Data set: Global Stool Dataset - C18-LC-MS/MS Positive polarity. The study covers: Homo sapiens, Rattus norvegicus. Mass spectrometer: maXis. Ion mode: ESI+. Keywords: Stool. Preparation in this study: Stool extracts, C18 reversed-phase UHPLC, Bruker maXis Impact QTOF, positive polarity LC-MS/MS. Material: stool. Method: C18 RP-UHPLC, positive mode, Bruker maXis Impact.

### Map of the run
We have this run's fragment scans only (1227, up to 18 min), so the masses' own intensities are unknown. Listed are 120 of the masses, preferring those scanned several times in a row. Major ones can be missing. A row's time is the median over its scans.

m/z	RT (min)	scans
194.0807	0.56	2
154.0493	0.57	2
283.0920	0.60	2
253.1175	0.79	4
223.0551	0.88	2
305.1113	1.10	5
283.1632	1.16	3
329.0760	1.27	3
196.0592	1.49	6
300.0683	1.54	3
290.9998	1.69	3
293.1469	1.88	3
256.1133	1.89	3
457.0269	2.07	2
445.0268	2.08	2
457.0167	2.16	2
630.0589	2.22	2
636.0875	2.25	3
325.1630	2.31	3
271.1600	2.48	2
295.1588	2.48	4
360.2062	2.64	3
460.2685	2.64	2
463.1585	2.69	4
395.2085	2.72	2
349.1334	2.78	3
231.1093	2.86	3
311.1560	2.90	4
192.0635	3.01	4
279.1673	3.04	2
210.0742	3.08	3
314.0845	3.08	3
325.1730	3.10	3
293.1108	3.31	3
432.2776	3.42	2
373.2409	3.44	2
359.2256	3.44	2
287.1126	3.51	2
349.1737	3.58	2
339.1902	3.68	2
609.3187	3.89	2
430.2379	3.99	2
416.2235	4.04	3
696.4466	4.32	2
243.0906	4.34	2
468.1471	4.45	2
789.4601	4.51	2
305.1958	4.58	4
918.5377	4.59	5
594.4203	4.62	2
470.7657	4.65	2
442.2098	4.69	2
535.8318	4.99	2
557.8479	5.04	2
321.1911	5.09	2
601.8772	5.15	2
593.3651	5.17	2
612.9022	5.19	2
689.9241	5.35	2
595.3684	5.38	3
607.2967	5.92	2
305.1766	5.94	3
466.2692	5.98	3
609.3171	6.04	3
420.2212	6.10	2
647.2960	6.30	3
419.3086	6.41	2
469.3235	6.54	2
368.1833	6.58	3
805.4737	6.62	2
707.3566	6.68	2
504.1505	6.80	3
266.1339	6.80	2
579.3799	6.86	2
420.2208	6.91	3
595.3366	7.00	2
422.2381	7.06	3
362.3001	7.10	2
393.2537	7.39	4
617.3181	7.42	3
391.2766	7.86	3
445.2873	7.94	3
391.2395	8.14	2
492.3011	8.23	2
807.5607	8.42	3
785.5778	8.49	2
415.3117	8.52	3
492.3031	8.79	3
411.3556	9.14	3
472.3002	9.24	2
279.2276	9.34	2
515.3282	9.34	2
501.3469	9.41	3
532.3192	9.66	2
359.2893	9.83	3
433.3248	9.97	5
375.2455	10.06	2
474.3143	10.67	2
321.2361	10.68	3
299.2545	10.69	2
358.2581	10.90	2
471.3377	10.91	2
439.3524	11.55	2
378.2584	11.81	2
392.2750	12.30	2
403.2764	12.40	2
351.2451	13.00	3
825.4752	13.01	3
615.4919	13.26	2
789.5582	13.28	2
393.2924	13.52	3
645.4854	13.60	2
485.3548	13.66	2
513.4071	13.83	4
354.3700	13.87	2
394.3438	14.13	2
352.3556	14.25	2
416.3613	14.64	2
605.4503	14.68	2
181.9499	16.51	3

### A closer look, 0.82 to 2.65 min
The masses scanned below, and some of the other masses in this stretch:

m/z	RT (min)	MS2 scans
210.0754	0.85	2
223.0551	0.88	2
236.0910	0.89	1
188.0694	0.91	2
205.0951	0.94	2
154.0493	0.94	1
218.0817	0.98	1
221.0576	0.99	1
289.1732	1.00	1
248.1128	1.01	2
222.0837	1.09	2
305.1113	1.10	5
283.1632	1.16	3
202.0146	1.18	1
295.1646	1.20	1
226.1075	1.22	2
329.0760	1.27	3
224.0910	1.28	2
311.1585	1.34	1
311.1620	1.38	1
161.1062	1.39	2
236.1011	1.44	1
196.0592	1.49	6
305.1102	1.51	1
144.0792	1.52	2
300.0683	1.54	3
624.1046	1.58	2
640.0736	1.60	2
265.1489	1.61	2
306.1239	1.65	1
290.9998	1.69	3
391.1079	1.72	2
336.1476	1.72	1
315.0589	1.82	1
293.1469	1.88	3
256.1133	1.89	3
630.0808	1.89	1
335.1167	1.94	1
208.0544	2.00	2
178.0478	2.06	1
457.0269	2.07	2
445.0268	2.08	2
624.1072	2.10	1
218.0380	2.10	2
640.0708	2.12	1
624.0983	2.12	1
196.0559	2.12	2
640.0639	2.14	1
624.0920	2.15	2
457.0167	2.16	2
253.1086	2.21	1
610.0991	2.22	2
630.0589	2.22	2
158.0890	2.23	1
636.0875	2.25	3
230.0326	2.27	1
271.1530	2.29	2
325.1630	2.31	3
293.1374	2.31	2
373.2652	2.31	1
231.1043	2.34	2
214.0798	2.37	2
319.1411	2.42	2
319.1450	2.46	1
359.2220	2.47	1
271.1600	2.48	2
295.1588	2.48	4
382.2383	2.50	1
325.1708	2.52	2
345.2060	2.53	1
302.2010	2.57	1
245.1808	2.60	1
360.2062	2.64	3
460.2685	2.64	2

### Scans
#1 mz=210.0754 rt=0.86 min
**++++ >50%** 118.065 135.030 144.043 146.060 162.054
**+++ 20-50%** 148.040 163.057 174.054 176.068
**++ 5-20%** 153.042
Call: C10H12NO4+; most likely C10H11NO4 as [M+H]+. No structure assigned. (p = 0.77).
Peak formulas, by exact mass: 118.065 C8H8N+ loss of C2H4O4; 144.043 C9H6NO+; 146.060 C9H8NO+ loss of CH2O2 + H2O; 148.040 C8H6NO2+ loss of C2H6O2; 162.054 C9H8NO2+ loss of CH4O2; 174.054 C10H8NO2+ loss of 2 H2O

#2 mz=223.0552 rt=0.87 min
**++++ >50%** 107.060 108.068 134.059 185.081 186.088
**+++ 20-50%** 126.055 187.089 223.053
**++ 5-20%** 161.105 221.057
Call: Not annotated.

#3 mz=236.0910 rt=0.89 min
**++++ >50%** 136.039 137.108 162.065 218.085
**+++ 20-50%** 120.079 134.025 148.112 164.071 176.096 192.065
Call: C12H14NO4+; most likely C12H13NO4 as [M+H]+. No structure assigned. Some main peaks are unassigned, so the spectrum may be mixed.

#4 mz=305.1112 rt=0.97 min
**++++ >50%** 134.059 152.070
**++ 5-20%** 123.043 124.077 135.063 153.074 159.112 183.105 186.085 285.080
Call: C15H17N2O5+; most likely C15H16N2O5 as [M+H]+. No structure assigned. (p = 0.89).
Peak formulas, by exact mass: 123.043 C7H7O2+; 124.077 C7H10NO+; 134.059 C8H8NO+; 152.070 C8H10NO2+

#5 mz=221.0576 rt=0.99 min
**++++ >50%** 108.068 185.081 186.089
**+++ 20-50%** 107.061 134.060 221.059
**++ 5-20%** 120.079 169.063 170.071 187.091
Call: C10H10ClN4+; most likely C10H9ClN4 as [M+H]+. No structure assigned. (p = 0.93).
Peak formulas, by exact mass: 107.061 C6H7N2+; 170.071 C10H8N3+ loss of H2ClN; 185.081 C10H9N4+ loss of HCl; 221.059 precursor
Chance of each structure for C10H9ClN4 [M+H]+: 0.28 4-N-(6-chloropyridazin-3-yl)benzene-1,4-diamine, Nc1ccc(Nc2ccc(Cl)nn2)cc1; 0.04 4-N-(5-chloropyrimidin-2-yl)benzene-1,4-diamine, Nc1ccc(Nc2ncc(Cl)cn2)cc1; 0.03 Nc1ccc(Nc2nccc(Cl)n2)cc1 (in silico); 0.65 none of these

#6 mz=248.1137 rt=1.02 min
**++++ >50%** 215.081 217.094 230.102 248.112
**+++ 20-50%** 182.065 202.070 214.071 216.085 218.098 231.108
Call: Ion formula probably C11H14N5O2+. A better scan would help confirm this.

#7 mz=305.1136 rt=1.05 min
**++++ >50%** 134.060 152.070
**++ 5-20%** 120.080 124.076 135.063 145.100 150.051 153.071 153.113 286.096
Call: [M+H]+ of C15H16N2O5; best candidate, uncertain: 2-(3-carboxypropanoylamino)-3-indol-3-ylpropanoic acid, O=C(O)CCC(=O)NC(Cc1c[nH]c2ccccc12)C(=O)O. A better scan would help confirm this. (p = 0.51).
Peak formulas, by exact mass: 120.080 C8H10N+; 124.076 C7H10NO+; 134.060 C8H8NO+; 145.100 C11H13+; 152.070 C8H10NO2+
Chance of each structure for C15H16N2O5 [M+H]+: 0.51 2-(3-carboxypropanoylamino)-3-indol-3-ylpropanoic acid, O=C(O)CCC(=O)NC(Cc1c[nH]c2ccccc12)C(=O)O; 0.04 CC(=O)OCC(=O)NC(Cc1c[nH]c2ccccc12)C(=O)O; 0.45 none of these

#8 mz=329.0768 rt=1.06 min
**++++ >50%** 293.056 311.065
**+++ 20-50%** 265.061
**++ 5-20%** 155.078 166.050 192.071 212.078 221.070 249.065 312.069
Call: Ion formula probably C16H13N2O6+. (p = 0.53).
Peak formulas, by exact mass: 166.050 C8H8NO3+; 221.070 C14H9N2O+; 249.065 C15H9N2O2+ loss of CH4O4; 265.061 C15H9N2O3+ loss of CH2O2 + H2O; 293.056 C16H9N2O4+ loss of 2 H2O; 311.065 C16H11N2O5+ loss of H2O

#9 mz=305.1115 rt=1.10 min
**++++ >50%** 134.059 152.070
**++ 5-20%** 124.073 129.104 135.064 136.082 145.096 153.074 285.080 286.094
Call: [M+H]+ of C15H16N2O5; a weak lead is 2-(3-carboxypropanoylamino)-3-indol-3-ylpropanoic acid, O=C(O)CCC(=O)NC(Cc1c[nH]c2ccccc12)C(=O)O or something close to it. A better scan would help confirm this. (p = 0.67).
Peak formulas, by exact mass: 134.059 C8H8NO+; 152.070 C8H10NO2+
Chance of each structure for C15H16N2O5 [M+H]+: 0.40 2-(3-carboxypropanoylamino)-3-indol-3-ylpropanoic acid, O=C(O)CCC(=O)NC(Cc1c[nH]c2ccccc12)C(=O)O; 0.04 CC(=O)OCC(=O)NC(Cc1c[nH]c2ccccc12)C(=O)O; 0.56 none of these

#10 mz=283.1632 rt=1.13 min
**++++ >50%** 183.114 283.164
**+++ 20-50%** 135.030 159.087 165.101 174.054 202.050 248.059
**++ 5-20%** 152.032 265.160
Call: No confident match or formula.

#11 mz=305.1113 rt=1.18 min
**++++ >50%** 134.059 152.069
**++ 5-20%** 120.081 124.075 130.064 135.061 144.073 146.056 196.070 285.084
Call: C15H17N2O5+; most likely C15H16N2O5 as [M+H]+. No structure assigned. (p = 0.86). Likely class: Pyridines and derivatives. A better scan would help confirm this.
Peak formulas, by exact mass: 120.081 C8H10N+; 124.075 C7H10NO+; 130.064 C9H8N+; 134.059 C8H8NO+; 152.069 C8H10NO2+

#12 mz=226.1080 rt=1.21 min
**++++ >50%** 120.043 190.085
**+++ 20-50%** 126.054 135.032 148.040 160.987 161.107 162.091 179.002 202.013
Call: Ion formula probably C11H16NO4+. Some main peaks are unassigned, so the spectrum may be mixed.

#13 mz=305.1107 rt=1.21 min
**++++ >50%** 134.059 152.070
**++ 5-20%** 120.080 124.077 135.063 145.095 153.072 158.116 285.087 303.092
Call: Ion formula probably C15H17N2O5+. A better scan would help confirm this. (p = 0.69).
Peak formulas, by exact mass: 120.080 C8H10N+; 134.059 C8H8NO+; 152.070 C8H10NO2+

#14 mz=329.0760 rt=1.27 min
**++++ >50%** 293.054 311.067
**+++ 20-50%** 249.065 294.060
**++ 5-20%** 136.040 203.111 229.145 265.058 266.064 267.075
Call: C16H13N2O6+; most likely C16H12N2O6 as [M+H]+. No structure assigned. (p = 0.74).
Peak formulas, by exact mass: 136.040 C7H6NO2+; 249.065 C15H9N2O2+ loss of CH4O4; 265.058 C15H9N2O3+ loss of CH2O2 + H2O; 267.075 C15H11N2O3+ loss of CH2O3; 293.054 C16H9N2O4+ loss of 2 H2O; 311.067 C16H11N2O5+ loss of H2O

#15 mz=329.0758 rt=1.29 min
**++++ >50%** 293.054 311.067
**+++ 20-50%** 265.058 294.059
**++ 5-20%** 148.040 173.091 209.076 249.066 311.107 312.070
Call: C16H13N2O6+; most likely C16H12N2O6 as [M+H]+. No structure assigned. (p = 0.91).
Peak formulas, by exact mass: 148.040 C8H6NO2+; 249.066 C15H9N2O2+ loss of CH4O4; 293.054 C16H9N2O4+ loss of 2 H2O; 311.067 C16H11N2O5+ loss of H2O
Chance of each structure for C16H12N2O6 [M+H]+: 0.11 Actinocin, Cc1c2oc3c(C)ccc(C(=O)O)c3nc-2c(C(=O)O)c(N)c1=O; 0.89 none of these

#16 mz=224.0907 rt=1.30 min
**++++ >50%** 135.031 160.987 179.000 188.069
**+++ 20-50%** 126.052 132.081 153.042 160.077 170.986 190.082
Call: C11H14NO4+; most likely C11H13NO4 as [M+H]+. No structure assigned. Some main peaks are unassigned, so the spectrum may be mixed.

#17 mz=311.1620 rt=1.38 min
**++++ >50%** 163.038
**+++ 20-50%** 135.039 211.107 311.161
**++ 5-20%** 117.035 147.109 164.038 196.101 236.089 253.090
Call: Not annotated.

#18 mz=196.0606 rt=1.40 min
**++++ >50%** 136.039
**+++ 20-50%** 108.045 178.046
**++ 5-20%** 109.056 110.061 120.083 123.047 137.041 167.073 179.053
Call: [M+H]+ of C9H9NO4; best candidate, uncertain: N-Acetyl Mesalazine, CC(=O)Nc1ccc(O)c(C(=O)O)c1. (p = 0.52).
Peak formulas, by exact mass: 108.045 C6H6NO+ loss of C3H4O3; 110.061 C6H8NO+ loss of C3H2O3; 136.039 C7H6NO2+ loss of C2H4O2
Chance of each structure for C9H9NO4 [M+H]+: 0.52 N-Acetyl Mesalazine, CC(=O)Nc1ccc(O)c(C(=O)O)c1; 0.04 4-acetamidosalicylic acid, CC(=O)Nc1ccc(C(=O)O)c(O)c1; 0.44 none of these

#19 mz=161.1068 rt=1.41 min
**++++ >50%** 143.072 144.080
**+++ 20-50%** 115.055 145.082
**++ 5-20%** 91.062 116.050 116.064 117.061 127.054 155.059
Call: Likely Tryptamine, NCCc1c[nH]c2ccccc12 (C10H12N2, [M+H]+). (p = 0.78). Likely class: Indoles and derivatives.
Peak formulas, by exact mass: 115.055 C9H7+ loss of CH6N2; 116.050 C8H6N+ loss of C2H7N; 144.080 C10H10N+ loss of NH3
Chance of each structure for C10H12N2 [M+H]+: 0.78 Tryptamine, NCCc1c[nH]c2ccccc12; 0.22 none of these

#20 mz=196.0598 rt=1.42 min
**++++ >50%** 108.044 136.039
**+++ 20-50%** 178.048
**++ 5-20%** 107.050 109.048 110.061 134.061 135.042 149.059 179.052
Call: Likely N-Acetyl Mesalazine, CC(=O)Nc1ccc(O)c(C(=O)O)c1 (C9H9NO4, [M+H]+). (p = 0.82). Likely class: Benzene and substituted derivatives.
Peak formulas, by exact mass: 107.050 C7H7O+ loss of C2H3NO3; 108.044 C6H6NO+ loss of C3H4O3; 110.061 C6H8NO+ loss of C3H2O3; 134.061 C8H8NO+ loss of CH2O3; 136.039 C7H6NO2+ loss of C2H4O2; 178.048 C9H8NO3+ loss of H2O
Chance of each structure for C9H9NO4 [M+H]+: 0.82 N-Acetyl Mesalazine, CC(=O)Nc1ccc(O)c(C(=O)O)c1; 0.18 none of these

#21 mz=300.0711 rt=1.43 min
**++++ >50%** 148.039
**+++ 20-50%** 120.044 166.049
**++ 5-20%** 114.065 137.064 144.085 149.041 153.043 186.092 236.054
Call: C12H14NO8+; most likely C12H13NO8 as [M+H]+. No structure assigned. (p = 0.71).
Peak formulas, by exact mass: 120.044 C7H6NO+; 148.039 C8H6NO2+; 166.049 C8H8NO3+; 236.054 C11H10NO5+ loss of CH2O2 + H2O
Chance of each structure for C12H13NO8 [M+H]+: 0.39 2-(4,5-dimethoxy-2-nitrophenyl)butanedioic acid, COc1cc(C(CC(=O)O)C(=O)O)c([N+](=O)[O-])cc1OC; 0.09 2-[2-(carboxymethoxy)-2-(2-nitrophenyl)ethoxy]acetic acid, O=C(O)COCC(OCC(=O)O)c1ccccc1[N+](=O)[O-]; 0.05 2-acetyloxy-2-(4,5-dimethoxy-2-nitrophenyl)acetic acid, COc1cc(C(OC(C)=O)C(=O)O)c([N+](=O)[O-])cc1OC; 0.04 COc1cc(COCC(=O)C(=O)O)c([N+](=O)[O-])cc1OC (in silico); 0.43 none of these

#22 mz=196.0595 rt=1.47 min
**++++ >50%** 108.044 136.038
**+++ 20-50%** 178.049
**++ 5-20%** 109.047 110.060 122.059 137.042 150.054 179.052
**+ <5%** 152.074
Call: Likely N-Acetyl Mesalazine, CC(=O)Nc1ccc(O)c(C(=O)O)c1 (C9H9NO4, [M+H]+). (p = 0.86). Likely class: Benzene and substituted derivatives.
Peak formulas, by exact mass: 108.044 C6H6NO+ loss of C3H4O3; 110.060 C6H8NO+ loss of C3H2O3; 122.059 C7H8NO+ loss of C2H2O3; 136.038 C7H6NO2+ loss of C2H4O2; 150.054 C8H8NO2+ loss of CH2O2; 178.049 C9H8NO3+ loss of H2O
Chance of each structure for C9H9NO4 [M+H]+: 0.86 N-Acetyl Mesalazine, CC(=O)Nc1ccc(O)c(C(=O)O)c1; 0.14 none of these

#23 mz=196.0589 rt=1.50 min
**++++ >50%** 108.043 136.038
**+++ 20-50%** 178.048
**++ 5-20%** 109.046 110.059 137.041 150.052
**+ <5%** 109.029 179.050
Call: Likely N-Acetyl Mesalazine, CC(=O)Nc1ccc(O)c(C(=O)O)c1 (C9H9NO4, [M+H]+). (p = 0.86). Likely class: Benzene and substituted derivatives.
Peak formulas, by exact mass: 108.043 C6H6NO+ loss of C3H4O3; 110.059 C6H8NO+ loss of C3H2O3; 136.038 C7H6NO2+ loss of C2H4O2; 178.048 C9H8NO3+ loss of H2O
Chance of each structure for C9H9NO4 [M+H]+: 0.86 N-Acetyl Mesalazine, CC(=O)Nc1ccc(O)c(C(=O)O)c1; 0.14 none of these

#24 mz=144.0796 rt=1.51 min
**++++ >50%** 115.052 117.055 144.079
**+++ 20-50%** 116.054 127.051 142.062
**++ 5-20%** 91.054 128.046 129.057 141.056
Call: Unknown.

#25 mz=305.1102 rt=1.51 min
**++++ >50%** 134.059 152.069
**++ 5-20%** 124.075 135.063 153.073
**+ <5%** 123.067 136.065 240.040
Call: C15H17N2O5+; most likely C15H16N2O5 as [M+H]+. No structure assigned. (p = 0.94). Likely class: Pyridines and derivatives.
Peak formulas, by exact mass: 124.075 C7H10NO+; 134.059 C8H8NO+

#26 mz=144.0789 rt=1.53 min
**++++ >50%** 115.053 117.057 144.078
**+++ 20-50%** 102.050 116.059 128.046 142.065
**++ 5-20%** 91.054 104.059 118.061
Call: Small ions: 142.065 C10H8N+, 91.054 C7H7+.

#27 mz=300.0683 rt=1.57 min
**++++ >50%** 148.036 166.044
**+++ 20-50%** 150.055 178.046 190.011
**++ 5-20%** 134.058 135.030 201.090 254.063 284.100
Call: Ion formula probably C12H14NO8+. A better scan would help confirm this. Some main peaks are unassigned, so the spectrum may be mixed.

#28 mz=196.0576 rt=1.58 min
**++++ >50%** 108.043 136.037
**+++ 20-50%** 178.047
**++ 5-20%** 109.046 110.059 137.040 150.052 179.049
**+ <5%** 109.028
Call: Tentative formulas, best first: C7H11NNaO4+ 0.26. Losses from the precursor: H2O to 178.047, C2H4O2 to 136.037.

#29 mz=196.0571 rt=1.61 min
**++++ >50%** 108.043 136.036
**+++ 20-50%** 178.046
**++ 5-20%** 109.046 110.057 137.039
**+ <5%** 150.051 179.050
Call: Tentative formulas, best first: C7H11NNaO4+ 0.25. Losses from the precursor: H2O to 178.046, C2H4O2 to 136.036.

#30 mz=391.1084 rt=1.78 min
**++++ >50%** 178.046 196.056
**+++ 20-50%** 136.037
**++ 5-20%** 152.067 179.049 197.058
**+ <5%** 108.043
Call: The ion at 196.056 would be the monomer if this is a proton-bound dimer. Tentative formulas, best first: C13H19N4O10+ 0.11.

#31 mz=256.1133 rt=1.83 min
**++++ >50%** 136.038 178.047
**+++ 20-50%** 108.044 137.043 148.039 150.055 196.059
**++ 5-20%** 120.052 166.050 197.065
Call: Unassigned.

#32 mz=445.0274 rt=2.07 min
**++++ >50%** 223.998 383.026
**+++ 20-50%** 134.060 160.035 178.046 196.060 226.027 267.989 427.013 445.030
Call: Tentative formulas, best first: C16H12F2N2O9P+ 0.50. Top candidate: [M+H]+ of C16H11F2N2O9P. Under C16H12F2N2O9P+: assigned product ions: 427.013 C16H10F2N2O8P+, 178.046 C10H6F2N+.

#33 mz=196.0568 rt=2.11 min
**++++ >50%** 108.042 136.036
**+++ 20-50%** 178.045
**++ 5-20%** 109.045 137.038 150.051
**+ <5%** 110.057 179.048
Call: Losses from the precursor: H2O to 178.045, C2H4O2 to 136.036.

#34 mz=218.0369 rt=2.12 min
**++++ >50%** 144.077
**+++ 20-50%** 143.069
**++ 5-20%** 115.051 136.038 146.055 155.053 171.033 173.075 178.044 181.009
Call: No annotation.

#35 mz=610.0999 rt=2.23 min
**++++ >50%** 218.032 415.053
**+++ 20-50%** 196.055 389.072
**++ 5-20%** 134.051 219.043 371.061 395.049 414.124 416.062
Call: Tentative formulas, best first: C29H24NO12S+ 0.14.

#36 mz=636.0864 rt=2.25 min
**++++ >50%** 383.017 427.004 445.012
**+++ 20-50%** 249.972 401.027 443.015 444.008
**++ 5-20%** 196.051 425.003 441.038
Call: No confident match or formula.

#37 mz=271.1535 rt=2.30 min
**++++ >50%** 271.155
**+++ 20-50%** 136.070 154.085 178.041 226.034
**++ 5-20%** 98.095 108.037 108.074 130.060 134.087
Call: Small ions: 98.095 C6H12N+.

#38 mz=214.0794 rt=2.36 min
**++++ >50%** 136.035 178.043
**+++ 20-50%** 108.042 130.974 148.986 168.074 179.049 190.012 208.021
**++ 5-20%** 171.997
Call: Losses from the precursor: CH2O2 to 168.074.

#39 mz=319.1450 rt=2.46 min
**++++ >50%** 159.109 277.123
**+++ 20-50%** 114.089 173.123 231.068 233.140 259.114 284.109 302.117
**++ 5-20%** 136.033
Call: Losses from the precursor: NH3 to 302.117, H2O + NH3 to 284.109.

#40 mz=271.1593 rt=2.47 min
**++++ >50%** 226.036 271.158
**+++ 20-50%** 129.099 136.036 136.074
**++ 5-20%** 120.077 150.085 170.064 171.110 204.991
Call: Not annotated.

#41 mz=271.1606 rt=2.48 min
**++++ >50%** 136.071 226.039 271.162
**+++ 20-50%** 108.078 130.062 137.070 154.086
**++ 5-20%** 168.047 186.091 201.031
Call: Not annotated.

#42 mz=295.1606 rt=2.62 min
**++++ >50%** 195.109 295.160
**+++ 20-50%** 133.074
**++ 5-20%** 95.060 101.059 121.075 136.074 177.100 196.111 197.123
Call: Tentative formulas, best first: C10H23N4O6+ 0.51. Top candidate: [M+H]+ of C10H22N4O6. Under C10H23N4O6+: assigned product ions: 197.123 C5H17N4O4+, 121.075 C7H9N2+, 101.059 C5H9O2+, 95.060 C5H7N2+.

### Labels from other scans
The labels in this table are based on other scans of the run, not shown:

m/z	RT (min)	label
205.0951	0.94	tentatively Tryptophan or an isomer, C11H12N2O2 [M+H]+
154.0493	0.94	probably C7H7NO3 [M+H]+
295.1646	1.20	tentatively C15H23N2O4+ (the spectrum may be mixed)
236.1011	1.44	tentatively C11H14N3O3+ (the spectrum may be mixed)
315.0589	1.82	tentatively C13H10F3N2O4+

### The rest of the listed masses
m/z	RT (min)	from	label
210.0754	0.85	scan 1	probably C10H11NO4 [M+H]+
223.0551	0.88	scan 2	not assigned
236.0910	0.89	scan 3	probably C12H13NO4 [M+H]+ (the spectrum may be mixed)
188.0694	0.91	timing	probably [M+H-NH3]+ of the molecule that gives 205.0951 (tentatively Tryptophan or an isomer)
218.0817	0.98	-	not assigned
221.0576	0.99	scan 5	probably C10H9ClN4 [M+H]+
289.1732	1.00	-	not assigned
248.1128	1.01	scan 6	tentatively C11H14N5O2+
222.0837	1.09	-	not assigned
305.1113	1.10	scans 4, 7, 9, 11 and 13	tentatively 2-(3-carboxypropanoylamino)-3-indol-3-ylpropanoic acid, C15H16N2O5 [M+H]+
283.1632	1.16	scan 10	not assigned
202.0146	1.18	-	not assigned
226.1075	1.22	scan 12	tentatively C11H16NO4+ (the spectrum may be mixed)
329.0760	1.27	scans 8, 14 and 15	probably C16H12N2O6 [M+H]+
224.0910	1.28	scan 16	probably C11H13NO4 [M+H]+ (the spectrum may be mixed)
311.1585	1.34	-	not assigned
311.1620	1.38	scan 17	not assigned
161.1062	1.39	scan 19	likely Tryptamine, C10H12N2 [M+H]+
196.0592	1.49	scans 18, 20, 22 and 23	likely N-Acetyl Mesalazine, C9H9NO4 [M+H]+
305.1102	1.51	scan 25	probably C15H16N2O5 [M+H]+
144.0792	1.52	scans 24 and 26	not assigned
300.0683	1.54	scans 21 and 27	probably C12H13NO8 [M+H]+
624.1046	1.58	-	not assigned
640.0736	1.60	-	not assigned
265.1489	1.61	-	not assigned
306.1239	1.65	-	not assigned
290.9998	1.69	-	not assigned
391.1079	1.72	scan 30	not assigned
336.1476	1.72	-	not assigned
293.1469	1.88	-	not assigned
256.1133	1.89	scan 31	not assigned
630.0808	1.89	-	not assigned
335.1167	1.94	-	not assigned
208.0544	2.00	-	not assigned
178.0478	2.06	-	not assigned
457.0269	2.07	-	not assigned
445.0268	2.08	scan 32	not assigned
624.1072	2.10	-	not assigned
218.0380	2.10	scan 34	not assigned
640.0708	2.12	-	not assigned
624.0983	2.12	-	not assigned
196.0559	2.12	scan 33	not assigned
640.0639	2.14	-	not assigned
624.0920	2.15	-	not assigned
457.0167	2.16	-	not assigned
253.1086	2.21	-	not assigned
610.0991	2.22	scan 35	not assigned
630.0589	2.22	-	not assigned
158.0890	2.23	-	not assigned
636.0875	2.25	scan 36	not assigned
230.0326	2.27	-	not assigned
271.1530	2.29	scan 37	not assigned
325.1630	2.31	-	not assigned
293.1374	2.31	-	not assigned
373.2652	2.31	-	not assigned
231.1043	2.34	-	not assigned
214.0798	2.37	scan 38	not assigned
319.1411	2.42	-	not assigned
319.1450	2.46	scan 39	not assigned
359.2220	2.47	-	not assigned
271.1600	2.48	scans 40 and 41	not assigned
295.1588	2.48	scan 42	not assigned
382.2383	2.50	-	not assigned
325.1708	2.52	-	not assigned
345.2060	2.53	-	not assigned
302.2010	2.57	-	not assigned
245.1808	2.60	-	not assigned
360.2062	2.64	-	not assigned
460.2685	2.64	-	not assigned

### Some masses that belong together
- At 0.94 min, 2 masses probably come from one molecule, tentatively Tryptophan or an isomer (C11H12N2O2): 205.0951 [M+H]+ and 188.0694 [M+H-NH3]+.